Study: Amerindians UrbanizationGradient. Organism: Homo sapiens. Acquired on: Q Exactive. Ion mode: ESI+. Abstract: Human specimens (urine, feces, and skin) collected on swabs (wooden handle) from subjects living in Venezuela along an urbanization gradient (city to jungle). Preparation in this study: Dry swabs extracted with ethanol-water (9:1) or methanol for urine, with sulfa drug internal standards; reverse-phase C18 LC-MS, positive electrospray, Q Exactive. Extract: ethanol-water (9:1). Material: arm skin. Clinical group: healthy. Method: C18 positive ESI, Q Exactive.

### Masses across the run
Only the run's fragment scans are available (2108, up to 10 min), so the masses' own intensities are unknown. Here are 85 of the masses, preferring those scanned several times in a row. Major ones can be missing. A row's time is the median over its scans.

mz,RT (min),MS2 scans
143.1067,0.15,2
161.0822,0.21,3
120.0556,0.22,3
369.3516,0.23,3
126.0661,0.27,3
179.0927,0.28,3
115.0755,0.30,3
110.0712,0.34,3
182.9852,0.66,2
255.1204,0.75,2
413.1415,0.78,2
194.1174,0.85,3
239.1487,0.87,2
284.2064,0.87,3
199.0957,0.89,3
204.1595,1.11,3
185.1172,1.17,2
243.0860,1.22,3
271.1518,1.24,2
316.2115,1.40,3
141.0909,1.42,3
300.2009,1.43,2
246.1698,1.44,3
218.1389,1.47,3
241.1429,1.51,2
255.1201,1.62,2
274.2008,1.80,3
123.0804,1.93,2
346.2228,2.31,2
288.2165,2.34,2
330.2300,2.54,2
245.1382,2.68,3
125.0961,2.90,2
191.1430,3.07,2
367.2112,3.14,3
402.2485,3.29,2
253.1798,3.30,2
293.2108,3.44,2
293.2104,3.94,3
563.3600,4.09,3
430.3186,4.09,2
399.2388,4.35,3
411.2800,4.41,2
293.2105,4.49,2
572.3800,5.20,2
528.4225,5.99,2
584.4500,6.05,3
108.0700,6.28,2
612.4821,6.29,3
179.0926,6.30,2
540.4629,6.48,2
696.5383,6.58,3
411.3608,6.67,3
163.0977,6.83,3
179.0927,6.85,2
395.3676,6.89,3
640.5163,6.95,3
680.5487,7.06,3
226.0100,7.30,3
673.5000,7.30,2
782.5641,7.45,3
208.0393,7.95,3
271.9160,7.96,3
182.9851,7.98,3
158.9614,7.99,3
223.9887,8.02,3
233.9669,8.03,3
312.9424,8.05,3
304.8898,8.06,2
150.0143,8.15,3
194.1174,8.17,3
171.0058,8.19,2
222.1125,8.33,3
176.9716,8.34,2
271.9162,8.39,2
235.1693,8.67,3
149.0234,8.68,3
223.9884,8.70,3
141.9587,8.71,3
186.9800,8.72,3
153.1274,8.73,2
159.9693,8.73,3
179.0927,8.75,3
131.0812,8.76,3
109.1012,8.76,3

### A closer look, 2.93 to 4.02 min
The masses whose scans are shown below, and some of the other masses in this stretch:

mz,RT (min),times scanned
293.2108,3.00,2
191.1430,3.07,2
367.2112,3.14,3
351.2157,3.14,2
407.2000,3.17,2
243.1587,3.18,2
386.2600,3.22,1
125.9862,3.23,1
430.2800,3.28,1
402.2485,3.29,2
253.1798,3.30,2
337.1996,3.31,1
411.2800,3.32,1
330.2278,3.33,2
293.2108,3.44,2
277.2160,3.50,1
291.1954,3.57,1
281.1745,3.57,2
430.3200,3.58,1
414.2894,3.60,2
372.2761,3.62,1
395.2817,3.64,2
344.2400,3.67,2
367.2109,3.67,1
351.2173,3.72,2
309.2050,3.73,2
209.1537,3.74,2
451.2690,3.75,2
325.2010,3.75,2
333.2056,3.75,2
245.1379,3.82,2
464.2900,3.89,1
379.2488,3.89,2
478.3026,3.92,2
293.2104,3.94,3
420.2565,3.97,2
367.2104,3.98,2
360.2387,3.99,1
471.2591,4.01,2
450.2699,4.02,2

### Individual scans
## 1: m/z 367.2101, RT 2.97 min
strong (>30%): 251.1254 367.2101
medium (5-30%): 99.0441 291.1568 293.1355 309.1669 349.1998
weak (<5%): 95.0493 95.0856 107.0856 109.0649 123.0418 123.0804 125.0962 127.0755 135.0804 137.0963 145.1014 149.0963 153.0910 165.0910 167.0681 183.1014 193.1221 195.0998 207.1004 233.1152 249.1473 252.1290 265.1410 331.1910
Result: Likely formula C18H32O6 ([M+Na]+, ion C18H32NaO6+). This ion alone may not settle the call. (p = 0.72).
Peaks: 367.2101 = C18H32NaO6+ (precursor) | 349.1998 = C18H30NaO5+ (H2O lost) | 309.1669 = C15H26NaO5+ (C3H6O lost) | 293.1355 = C14H22NaO5+ (C4H10O lost) | 291.1568 = C15H24NaO4+ (C3H8O2 lost) | 265.1410 = C13H22NaO4+ | 251.1254 = C12H20NaO4+ | 233.1152 = C12H18NaO3+ | 167.0681 = C7H12NaO3+ | 109.0649 = C7H9O+ | 99.0441 = C5H7O2+

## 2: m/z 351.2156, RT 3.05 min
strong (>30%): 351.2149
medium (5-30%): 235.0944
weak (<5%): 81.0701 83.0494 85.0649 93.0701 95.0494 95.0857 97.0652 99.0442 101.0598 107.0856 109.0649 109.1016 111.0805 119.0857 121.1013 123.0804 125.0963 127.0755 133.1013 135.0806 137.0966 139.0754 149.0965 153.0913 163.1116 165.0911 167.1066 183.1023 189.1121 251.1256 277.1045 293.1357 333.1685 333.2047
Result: Tentative composition C18H32NaO5+. (p = 0.61).
Peaks: 351.2149 = C18H32NaO5+ (precursor) | 333.2047 = C18H30NaO4+ (H2O lost) | 293.1357 = C14H22NaO5+ (C4H10 lost) | 251.1256 = C12H20NaO4+ | 235.0944 = C11H16NaO4+ | 189.1121 = C9H17O4+ | 183.1023 = C10H15O3+ | 167.1066 = C10H15O2+ | 165.0911 = C10H13O2+ | 163.1116 = C11H15O+ | 153.0913 = C9H13O2+ | 149.0965 = C10H13O+ | 139.0754 = C8H11O2+ | 137.0966 = C9H13O+ | 127.0755 = C7H11O2+ | 119.0857 = C9H11+ | 111.0805 = C7H11O+ | 109.1016 = C8H13+ | 109.0649 = C7H9O+ | 107.0856 = C8H11+ | 101.0598 = C5H9O2+ | 99.0442 = C5H7O2+ | 97.0652 = C6H9O+ | 95.0857 = C7H11+ | 95.0494 = C6H7O+ | 93.0701 = C7H9+ | 85.0649 = C5H9O+ | 83.0494 = C5H7O+ | 81.0701 = C6H9+

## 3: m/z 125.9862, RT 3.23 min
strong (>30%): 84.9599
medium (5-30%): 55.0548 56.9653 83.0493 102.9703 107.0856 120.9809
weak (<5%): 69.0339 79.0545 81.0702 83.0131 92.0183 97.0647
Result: Unknown.

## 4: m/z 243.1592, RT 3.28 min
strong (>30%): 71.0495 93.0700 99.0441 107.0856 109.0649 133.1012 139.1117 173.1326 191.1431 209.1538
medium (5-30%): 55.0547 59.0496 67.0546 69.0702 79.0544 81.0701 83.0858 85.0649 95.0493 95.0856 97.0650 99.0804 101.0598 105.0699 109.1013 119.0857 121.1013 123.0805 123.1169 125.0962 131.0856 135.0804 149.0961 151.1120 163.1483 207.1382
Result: Likely formula C13H22O4 ([M+H]+, ion C13H23O4+). (p = 0.89).
Peaks: 207.1382 = C13H19O2+ (2 H2O lost) | 163.1483 = C12H19+ (CH4O4 lost) | 151.1120 = C10H15O+ (C3H8O3 lost) | 149.0961 = C10H13O+ | 139.1117 = C9H15O+ | 131.0856 = C10H11+ | 123.1169 = C9H15+ | 119.0857 = C9H11+ | 109.1013 = C8H13+ | 109.0649 = C7H9O+ | 107.0856 = C8H11+ | 105.0699 = C8H9+ | 101.0598 = C5H9O2+ | 99.0804 = C6H11O+ | 99.0441 = C5H7O2+ | 97.0650 = C6H9O+ | 95.0856 = C7H11+ | 95.0493 = C6H7O+ | 93.0700 = C7H9+ | 85.0649 = C5H9O+ | 83.0858 = C6H11+ | 81.0701 = C6H9+ | 79.0544 = C6H7+ | 71.0495 = C4H7O+ | 69.0702 = C5H9+ | 67.0546 = C5H7+ | 59.0496 = C3H7O+ | 55.0547 = C4H7+

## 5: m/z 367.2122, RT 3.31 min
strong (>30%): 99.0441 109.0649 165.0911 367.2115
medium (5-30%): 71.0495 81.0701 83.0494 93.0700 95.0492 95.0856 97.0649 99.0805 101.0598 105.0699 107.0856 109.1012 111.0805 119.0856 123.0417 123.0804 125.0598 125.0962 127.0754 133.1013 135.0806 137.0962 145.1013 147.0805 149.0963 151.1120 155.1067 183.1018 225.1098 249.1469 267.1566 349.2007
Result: Tentative composition C20H31O6+. (p = 0.67).
Peaks: 367.2115 = C20H31O6+ (precursor) | 349.2007 = C20H29O5+ (H2O lost) | 183.1018 = C10H15O3+ | 165.0911 = C10H13O2+ | 155.1067 = C9H15O2+ | 151.1120 = C10H15O+ | 149.0963 = C10H13O+ | 147.0805 = C10H11O+ | 145.1013 = C11H13+ | 137.0962 = C9H13O+ | 127.0754 = C7H11O2+ | 125.0598 = C7H9O2+ | 119.0856 = C9H11+ | 111.0805 = C7H11O+ | 109.1012 = C8H13+ | 109.0649 = C7H9O+ | 107.0856 = C8H11+ | 105.0699 = C8H9+ | 101.0598 = C5H9O2+ | 99.0805 = C6H11O+ | 99.0441 = C5H7O2+ | 97.0649 = C6H9O+ | 95.0856 = C7H11+ | 95.0492 = C6H7O+ | 93.0700 = C7H9+ | 83.0494 = C5H7O+ | 81.0701 = C6H9+ | 71.0495 = C4H7O+

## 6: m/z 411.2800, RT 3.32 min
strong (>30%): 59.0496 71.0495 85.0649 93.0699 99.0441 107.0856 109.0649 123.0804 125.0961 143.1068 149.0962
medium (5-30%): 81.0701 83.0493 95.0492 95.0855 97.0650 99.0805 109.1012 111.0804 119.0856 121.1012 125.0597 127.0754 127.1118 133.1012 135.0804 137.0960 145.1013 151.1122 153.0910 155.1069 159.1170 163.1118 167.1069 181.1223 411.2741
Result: By mass alone: 159.1170 C12H15+, 155.1069 C9H15O2+, 151.1122 C10H15O+, 149.0962 C10H13O+, 145.1013 C11H13+, 119.0856 C9H11+, 109.1012 C8H13+, 107.0856 C8H11+, 97.0650 C6H9O+, 95.0855 C7H11+, 93.0699 C7H9+, 85.0649 C5H9O+, 83.0493 C5H7O+, 81.0701 C6H9+, 71.0495 C4H7O+, 59.0496 C3H7O+.

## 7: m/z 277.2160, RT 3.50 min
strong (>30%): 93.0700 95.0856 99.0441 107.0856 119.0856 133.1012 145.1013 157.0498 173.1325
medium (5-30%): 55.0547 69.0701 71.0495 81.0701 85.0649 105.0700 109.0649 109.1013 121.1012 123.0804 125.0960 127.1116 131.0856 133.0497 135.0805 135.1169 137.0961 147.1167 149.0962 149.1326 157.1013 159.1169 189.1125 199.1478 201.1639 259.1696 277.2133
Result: Likely formula C18H28O2 ([M+H]+, ion C18H29O2+). (p = 0.78).
Peaks: 277.2133 = C18H29O2+ (precursor) | 201.1639 = C15H21+ (C3H8O2 lost) | 199.1478 = C15H19+ | 173.1325 = C13H17+ | 159.1169 = C12H15+ | 149.1326 = C11H17+ | 149.0962 = C10H13O+ | 147.1167 = C11H15+ | 145.1013 = C11H13+ | 137.0961 = C9H13O+ | 135.1169 = C10H15+ | 131.0856 = C10H11+ | 127.1116 = C8H15O+ | 119.0856 = C9H11+ | 109.1013 = C8H13+ | 109.0649 = C7H9O+ | 107.0856 = C8H11+ | 105.0700 = C8H9+ | 99.0441 = C5H7O2+ | 95.0856 = C7H11+ | 93.0700 = C7H9+ | 85.0649 = C5H9O+ | 81.0701 = C6H9+ | 71.0495 = C4H7O+ | 69.0701 = C5H9+ | 55.0547 = C4H7+
Chance of each structure for C18H28O2 [M+H]+: 7% Bolandiol, CC12CCC3C4CCC(O)C=C4CCC3C1CCC2O | 4% CC(=O)CCC=C(C)C=CC1=C(C)C(O)CCC1(C)C | 89% something else

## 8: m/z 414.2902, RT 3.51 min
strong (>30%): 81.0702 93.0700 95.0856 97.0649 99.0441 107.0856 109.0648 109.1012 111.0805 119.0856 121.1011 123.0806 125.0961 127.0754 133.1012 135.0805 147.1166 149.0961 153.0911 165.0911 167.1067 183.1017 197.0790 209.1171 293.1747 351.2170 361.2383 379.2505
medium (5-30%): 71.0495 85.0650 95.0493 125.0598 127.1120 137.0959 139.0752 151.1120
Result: By mass alone: 151.1120 C10H15O+, 147.1166 C11H15+, 127.1120 C8H15O+, 119.0856 C9H11+, 109.1012 C8H13+, 107.0856 C8H11+, 95.0856 C7H11+, 95.0493 C6H7O+, 93.0700 C7H9+, 85.0650 C5H9O+, 81.0702 C6H9+, 71.0495 C4H7O+.

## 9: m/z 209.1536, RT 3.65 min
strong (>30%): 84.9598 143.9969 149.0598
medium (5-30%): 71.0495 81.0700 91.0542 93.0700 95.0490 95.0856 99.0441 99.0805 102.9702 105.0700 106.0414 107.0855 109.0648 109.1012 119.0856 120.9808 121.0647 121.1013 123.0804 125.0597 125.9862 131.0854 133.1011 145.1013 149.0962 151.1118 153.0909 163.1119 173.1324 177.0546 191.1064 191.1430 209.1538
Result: Likely formula C13H20O2 ([M+H]+, ion C13H21O2+). (p = 0.80).
Peaks: 209.1538 = C13H21O2+ (precursor) | 191.1430 = C13H19O+ (H2O lost) | 173.1324 = C13H17+ (2 H2O lost) | 163.1119 = C11H15O+ (C2H6O lost) | 153.0909 = C9H13O2+ (C4H8 lost) | 151.1118 = C10H15O+ (C3H6O lost) | 149.0962 = C10H13O+ (C3H8O lost) | 145.1013 = C11H13+ | 131.0854 = C10H11+ | 125.0597 = C7H9O2+ (C6H12 lost) | 121.0647 = C8H9O+ (C5H12O lost) | 119.0856 = C9H11+ (C4H10O2 lost) | 109.1012 = C8H13+ | 109.0648 = C7H9O+ | 107.0855 = C8H11+ | 106.0414 = C7H6O+• | 105.0700 = C8H9+ | 99.0805 = C6H11O+ | 99.0441 = C5H7O2+ | 95.0856 = C7H11+ | 95.0490 = C6H7O+ | 93.0700 = C7H9+ | 91.0542 = C7H7+ | 81.0700 = C6H9+ | 71.0495 = C4H7O+

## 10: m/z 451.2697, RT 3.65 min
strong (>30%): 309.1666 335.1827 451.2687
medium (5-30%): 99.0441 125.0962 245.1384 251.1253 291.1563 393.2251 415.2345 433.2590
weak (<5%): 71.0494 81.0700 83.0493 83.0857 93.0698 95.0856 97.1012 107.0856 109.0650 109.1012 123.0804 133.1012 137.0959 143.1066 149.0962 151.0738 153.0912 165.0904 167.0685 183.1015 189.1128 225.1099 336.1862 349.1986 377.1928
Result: Tentative composition C25H39O7+. A better scan would help confirm this.

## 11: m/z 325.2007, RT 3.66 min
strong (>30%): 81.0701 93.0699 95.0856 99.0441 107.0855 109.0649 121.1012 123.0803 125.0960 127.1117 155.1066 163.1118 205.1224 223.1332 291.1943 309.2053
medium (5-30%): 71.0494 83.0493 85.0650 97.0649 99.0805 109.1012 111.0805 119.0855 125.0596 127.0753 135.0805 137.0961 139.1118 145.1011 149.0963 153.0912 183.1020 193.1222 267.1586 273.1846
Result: Tentative composition C18H29O5+. (p = 0.78).
Peaks: 267.1586 = C15H23O4+ (C3H6O lost) | 223.1332 = C13H19O3+ | 205.1224 = C13H17O2+ | 193.1222 = C12H17O2+ | 183.1020 = C10H15O3+ | 163.1118 = C11H15O+ | 155.1066 = C9H15O2+ | 153.0912 = C9H13O2+ | 149.0963 = C10H13O+ | 145.1011 = C11H13+ | 139.1118 = C9H15O+ | 137.0961 = C9H13O+ | 127.1117 = C8H15O+ | 127.0753 = C7H11O2+ | 125.0596 = C7H9O2+ | 119.0855 = C9H11+ | 111.0805 = C7H11O+ | 109.1012 = C8H13+ | 109.0649 = C7H9O+ | 107.0855 = C8H11+ | 99.0805 = C6H11O+ | 99.0441 = C5H7O2+ | 97.0649 = C6H9O+ | 95.0856 = C7H11+ | 93.0699 = C7H9+ | 85.0650 = C5H9O+ | 83.0493 = C5H7O+ | 81.0701 = C6H9+ | 71.0494 = C4H7O+

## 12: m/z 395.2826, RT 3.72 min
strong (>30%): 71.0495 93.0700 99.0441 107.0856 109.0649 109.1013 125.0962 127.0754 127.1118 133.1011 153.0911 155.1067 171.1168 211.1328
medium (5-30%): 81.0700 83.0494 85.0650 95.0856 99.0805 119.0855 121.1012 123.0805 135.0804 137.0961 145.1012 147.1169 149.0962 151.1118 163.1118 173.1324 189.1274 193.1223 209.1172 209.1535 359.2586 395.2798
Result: By mass alone: 173.1324 C13H17+, 171.1168 C13H15+, 147.1169 C11H15+, 145.1012 C11H13+, 119.0855 C9H11+, 109.1013 C8H13+, 109.0649 C7H9O+, 107.0856 C8H11+, 95.0856 C7H11+, 93.0700 C7H9+, 85.0650 C5H9O+, 83.0494 C5H7O+, 81.0700 C6H9+, 71.0495 C4H7O+. Ranked ion formulas (unconfirmed): C20H43O5S+ 0.26.

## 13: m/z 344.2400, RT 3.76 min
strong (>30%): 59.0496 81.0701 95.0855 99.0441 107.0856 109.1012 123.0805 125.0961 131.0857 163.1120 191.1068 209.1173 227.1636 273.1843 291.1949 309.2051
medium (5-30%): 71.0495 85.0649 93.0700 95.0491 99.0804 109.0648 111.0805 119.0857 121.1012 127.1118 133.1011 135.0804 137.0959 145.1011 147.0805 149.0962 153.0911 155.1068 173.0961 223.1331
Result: Tentative composition C16H35NNaO5+. This ion alone may not settle the call. (p = 0.79).
Peaks: 227.1636 = C13H23O3+ | 163.1120 = C11H15O+ | 155.1068 = C9H15O2+ | 153.0911 = C9H13O2+ | 149.0962 = C10H13O+ | 147.0805 = C10H11O+ | 145.1011 = C11H13+ | 137.0959 = C9H13O+ | 131.0857 = C10H11+ | 127.1118 = C8H15O+ | 119.0857 = C9H11+ | 111.0805 = C7H11O+ | 109.1012 = C8H13+ | 109.0648 = C7H9O+ | 107.0856 = C8H11+ | 99.0804 = C6H11O+ | 99.0441 = C5H7O2+ | 95.0855 = C7H11+ | 95.0491 = C6H7O+ | 93.0700 = C7H9+ | 85.0649 = C5H9O+ | 81.0701 = C6H9+ | 71.0495 = C4H7O+ | 59.0496 = C3H7O+

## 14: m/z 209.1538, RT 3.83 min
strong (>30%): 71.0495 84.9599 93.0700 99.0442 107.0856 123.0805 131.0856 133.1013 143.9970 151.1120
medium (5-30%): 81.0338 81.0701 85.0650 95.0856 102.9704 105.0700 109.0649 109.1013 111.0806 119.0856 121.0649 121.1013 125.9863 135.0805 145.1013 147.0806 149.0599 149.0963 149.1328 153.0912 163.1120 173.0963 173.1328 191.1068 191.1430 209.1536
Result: Likely formula C13H20O2 ([M+H]+, ion C13H21O2+). (p = 0.77).
Peaks: 209.1536 = C13H21O2+ (precursor) | 191.1430 = C13H19O+ (H2O lost) | 173.1328 = C13H17+ (2 H2O lost) | 163.1120 = C11H15O+ (C2H6O lost) | 153.0912 = C9H13O2+ (C4H8 lost) | 151.1120 = C10H15O+ (C3H6O lost) | 149.1328 = C11H17+ (C2H4O2 lost) | 149.0963 = C10H13O+ (C3H8O lost) | 147.0806 = C10H11O+ | 145.1013 = C11H13+ | 131.0856 = C10H11+ | 121.0649 = C8H9O+ (C5H12O lost) | 119.0856 = C9H11+ (C4H10O2 lost) | 111.0806 = C7H11O+ (C6H10O lost) | 109.1013 = C8H13+ | 109.0649 = C7H9O+ | 107.0856 = C8H11+ | 105.0700 = C8H9+ | 99.0442 = C5H7O2+ | 95.0856 = C7H11+ | 93.0700 = C7H9+ | 85.0650 = C5H9O+ | 81.0701 = C6H9+ | 81.0338 = C5H5O+ | 71.0495 = C4H7O+
Chance of each structure for C13H20O2 [M+H]+: 11% CC(=O)C=CC12OC1(C)CCCC2(C)C | 9% 3,5,5-trimethyl-4-(3-oxobutyl)cyclohex-2-en-1-one, CC(=O)CCC1C(C)=CC(=O)CC1(C)C | 80% something else

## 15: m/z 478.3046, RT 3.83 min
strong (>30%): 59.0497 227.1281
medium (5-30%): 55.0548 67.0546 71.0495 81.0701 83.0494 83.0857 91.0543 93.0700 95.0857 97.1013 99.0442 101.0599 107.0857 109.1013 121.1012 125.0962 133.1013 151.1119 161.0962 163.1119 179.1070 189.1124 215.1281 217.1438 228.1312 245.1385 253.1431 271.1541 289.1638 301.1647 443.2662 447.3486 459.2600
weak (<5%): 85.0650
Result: Likely formula C23H40O9 ([M+NH4]+, ion C23H44NO9+). (p = 0.83).
Peaks: 443.2662 = C23H39O8+ (H2O + NH3 lost) | 301.1647 = C15H25O6+ | 289.1638 = C14H25O6+ | 271.1541 = C14H23O5+ | 253.1431 = C14H21O4+ | 245.1385 = C12H21O5+ | 227.1281 = C12H19O4+ | 217.1438 = C11H21O4+ | 215.1281 = C11H19O4+ | 189.1124 = C9H17O4+ | 179.1070 = C11H15O2+ | 163.1119 = C11H15O+ | 161.0962 = C11H13O+ | 151.1119 = C10H15O+ | 109.1013 = C8H13+ | 107.0857 = C8H11+ | 101.0599 = C5H9O2+ | 99.0442 = C5H7O2+ | 97.1013 = C7H13+ | 95.0857 = C7H11+ | 93.0700 = C7H9+ | 91.0543 = C7H7+ | 85.0650 = C5H9O+ | 83.0857 = C6H11+ | 83.0494 = C5H7O+ | 81.0701 = C6H9+ | 71.0495 = C4H7O+ | 67.0546 = C5H7+ | 59.0497 = C3H7O+ | 55.0548 = C4H7+

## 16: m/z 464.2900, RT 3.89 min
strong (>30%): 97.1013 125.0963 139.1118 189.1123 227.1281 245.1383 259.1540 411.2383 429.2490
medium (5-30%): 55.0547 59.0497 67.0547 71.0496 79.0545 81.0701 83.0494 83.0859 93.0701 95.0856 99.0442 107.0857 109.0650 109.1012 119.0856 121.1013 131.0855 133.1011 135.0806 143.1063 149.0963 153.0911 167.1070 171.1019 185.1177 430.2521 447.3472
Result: By mass alone: 171.1019 C9H15O3+, 149.0963 C10H13O+, 131.0855 C10H11+, 119.0856 C9H11+, 109.1012 C8H13+, 109.0650 C7H9O+, 107.0857 C8H11+, 99.0442 C5H7O2+, 97.1013 C7H13+, 95.0856 C7H11+, 93.0701 C7H9+, 83.0859 C6H11+, 83.0494 C5H7O+, 81.0701 C6H9+, 79.0545 C6H7+, 71.0496 C4H7O+, 67.0547 C5H7+, 59.0497 C3H7O+, 55.0547 C4H7+.

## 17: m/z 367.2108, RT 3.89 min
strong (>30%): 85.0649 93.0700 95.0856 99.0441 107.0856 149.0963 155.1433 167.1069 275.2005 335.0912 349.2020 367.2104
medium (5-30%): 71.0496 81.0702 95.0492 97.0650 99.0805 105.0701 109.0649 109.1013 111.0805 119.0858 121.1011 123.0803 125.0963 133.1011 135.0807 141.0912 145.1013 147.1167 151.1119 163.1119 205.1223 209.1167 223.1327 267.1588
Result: Tentative composition C20H31O6+. A better scan would help confirm this. (p = 0.81).
Peaks: 367.2104 = C20H31O6+ (precursor) | 349.2020 = C20H29O5+ (H2O lost) | 275.2005 = C18H27O2+ (C2H4O4 lost) | 267.1588 = C15H23O4+ | 223.1327 = C13H19O3+ | 209.1167 = C12H17O3+ | 205.1223 = C13H17O2+ | 167.1069 = C10H15O2+ | 163.1119 = C11H15O+ | 155.1433 = C10H19O+ | 151.1119 = C10H15O+ | 149.0963 = C10H13O+ | 147.1167 = C11H15+ | 145.1013 = C11H13+ | 141.0912 = C8H13O2+ | 119.0858 = C9H11+ | 111.0805 = C7H11O+ | 109.1013 = C8H13+ | 109.0649 = C7H9O+ | 107.0856 = C8H11+ | 105.0701 = C8H9+ | 99.0805 = C6H11O+ | 99.0441 = C5H7O2+ | 97.0650 = C6H9O+ | 95.0856 = C7H11+ | 95.0492 = C6H7O+ | 93.0700 = C7H9+ | 85.0649 = C5H9O+ | 81.0702 = C6H9+ | 71.0496 = C4H7O+

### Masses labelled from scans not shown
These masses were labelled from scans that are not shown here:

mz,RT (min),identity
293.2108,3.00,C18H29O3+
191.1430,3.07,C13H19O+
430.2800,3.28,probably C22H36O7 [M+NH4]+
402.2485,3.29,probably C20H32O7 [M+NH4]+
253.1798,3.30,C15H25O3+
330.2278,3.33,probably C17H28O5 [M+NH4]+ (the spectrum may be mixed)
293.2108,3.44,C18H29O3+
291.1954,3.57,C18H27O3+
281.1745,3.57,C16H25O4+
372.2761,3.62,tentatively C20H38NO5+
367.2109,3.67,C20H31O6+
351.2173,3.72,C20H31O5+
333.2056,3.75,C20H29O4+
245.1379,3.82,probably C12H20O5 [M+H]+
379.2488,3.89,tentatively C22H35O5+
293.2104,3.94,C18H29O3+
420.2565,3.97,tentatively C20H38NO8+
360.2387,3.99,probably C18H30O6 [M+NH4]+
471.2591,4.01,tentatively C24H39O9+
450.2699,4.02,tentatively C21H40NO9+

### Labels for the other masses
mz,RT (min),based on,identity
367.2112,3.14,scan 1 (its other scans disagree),probably C18H32O6 [M+Na]+
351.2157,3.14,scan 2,tentatively C18H32NaO5+
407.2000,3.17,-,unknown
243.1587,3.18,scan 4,probably C13H22O4 [M+H]+
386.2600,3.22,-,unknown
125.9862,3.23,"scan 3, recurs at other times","unknown (perhaps background, or a peak's tail)"
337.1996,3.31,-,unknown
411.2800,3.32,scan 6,unknown
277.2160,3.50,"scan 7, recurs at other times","probably C18H28O2 [M+H]+ (perhaps background, or a peak's tail)"
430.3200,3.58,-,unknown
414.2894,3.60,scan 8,unknown
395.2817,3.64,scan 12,unknown
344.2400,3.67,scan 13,tentatively C16H35NNaO5+
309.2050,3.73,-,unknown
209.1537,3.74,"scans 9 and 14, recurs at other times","probably C13H20O2 [M+H]+ (perhaps background, or a peak's tail)"
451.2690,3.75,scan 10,tentatively C25H39O7+
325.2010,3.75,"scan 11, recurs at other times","tentatively C18H29O5+ (perhaps background, or a peak's tail)"
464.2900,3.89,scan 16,unknown
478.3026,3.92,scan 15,probably C23H40O9 [M+NH4]+
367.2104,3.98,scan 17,tentatively C20H31O6+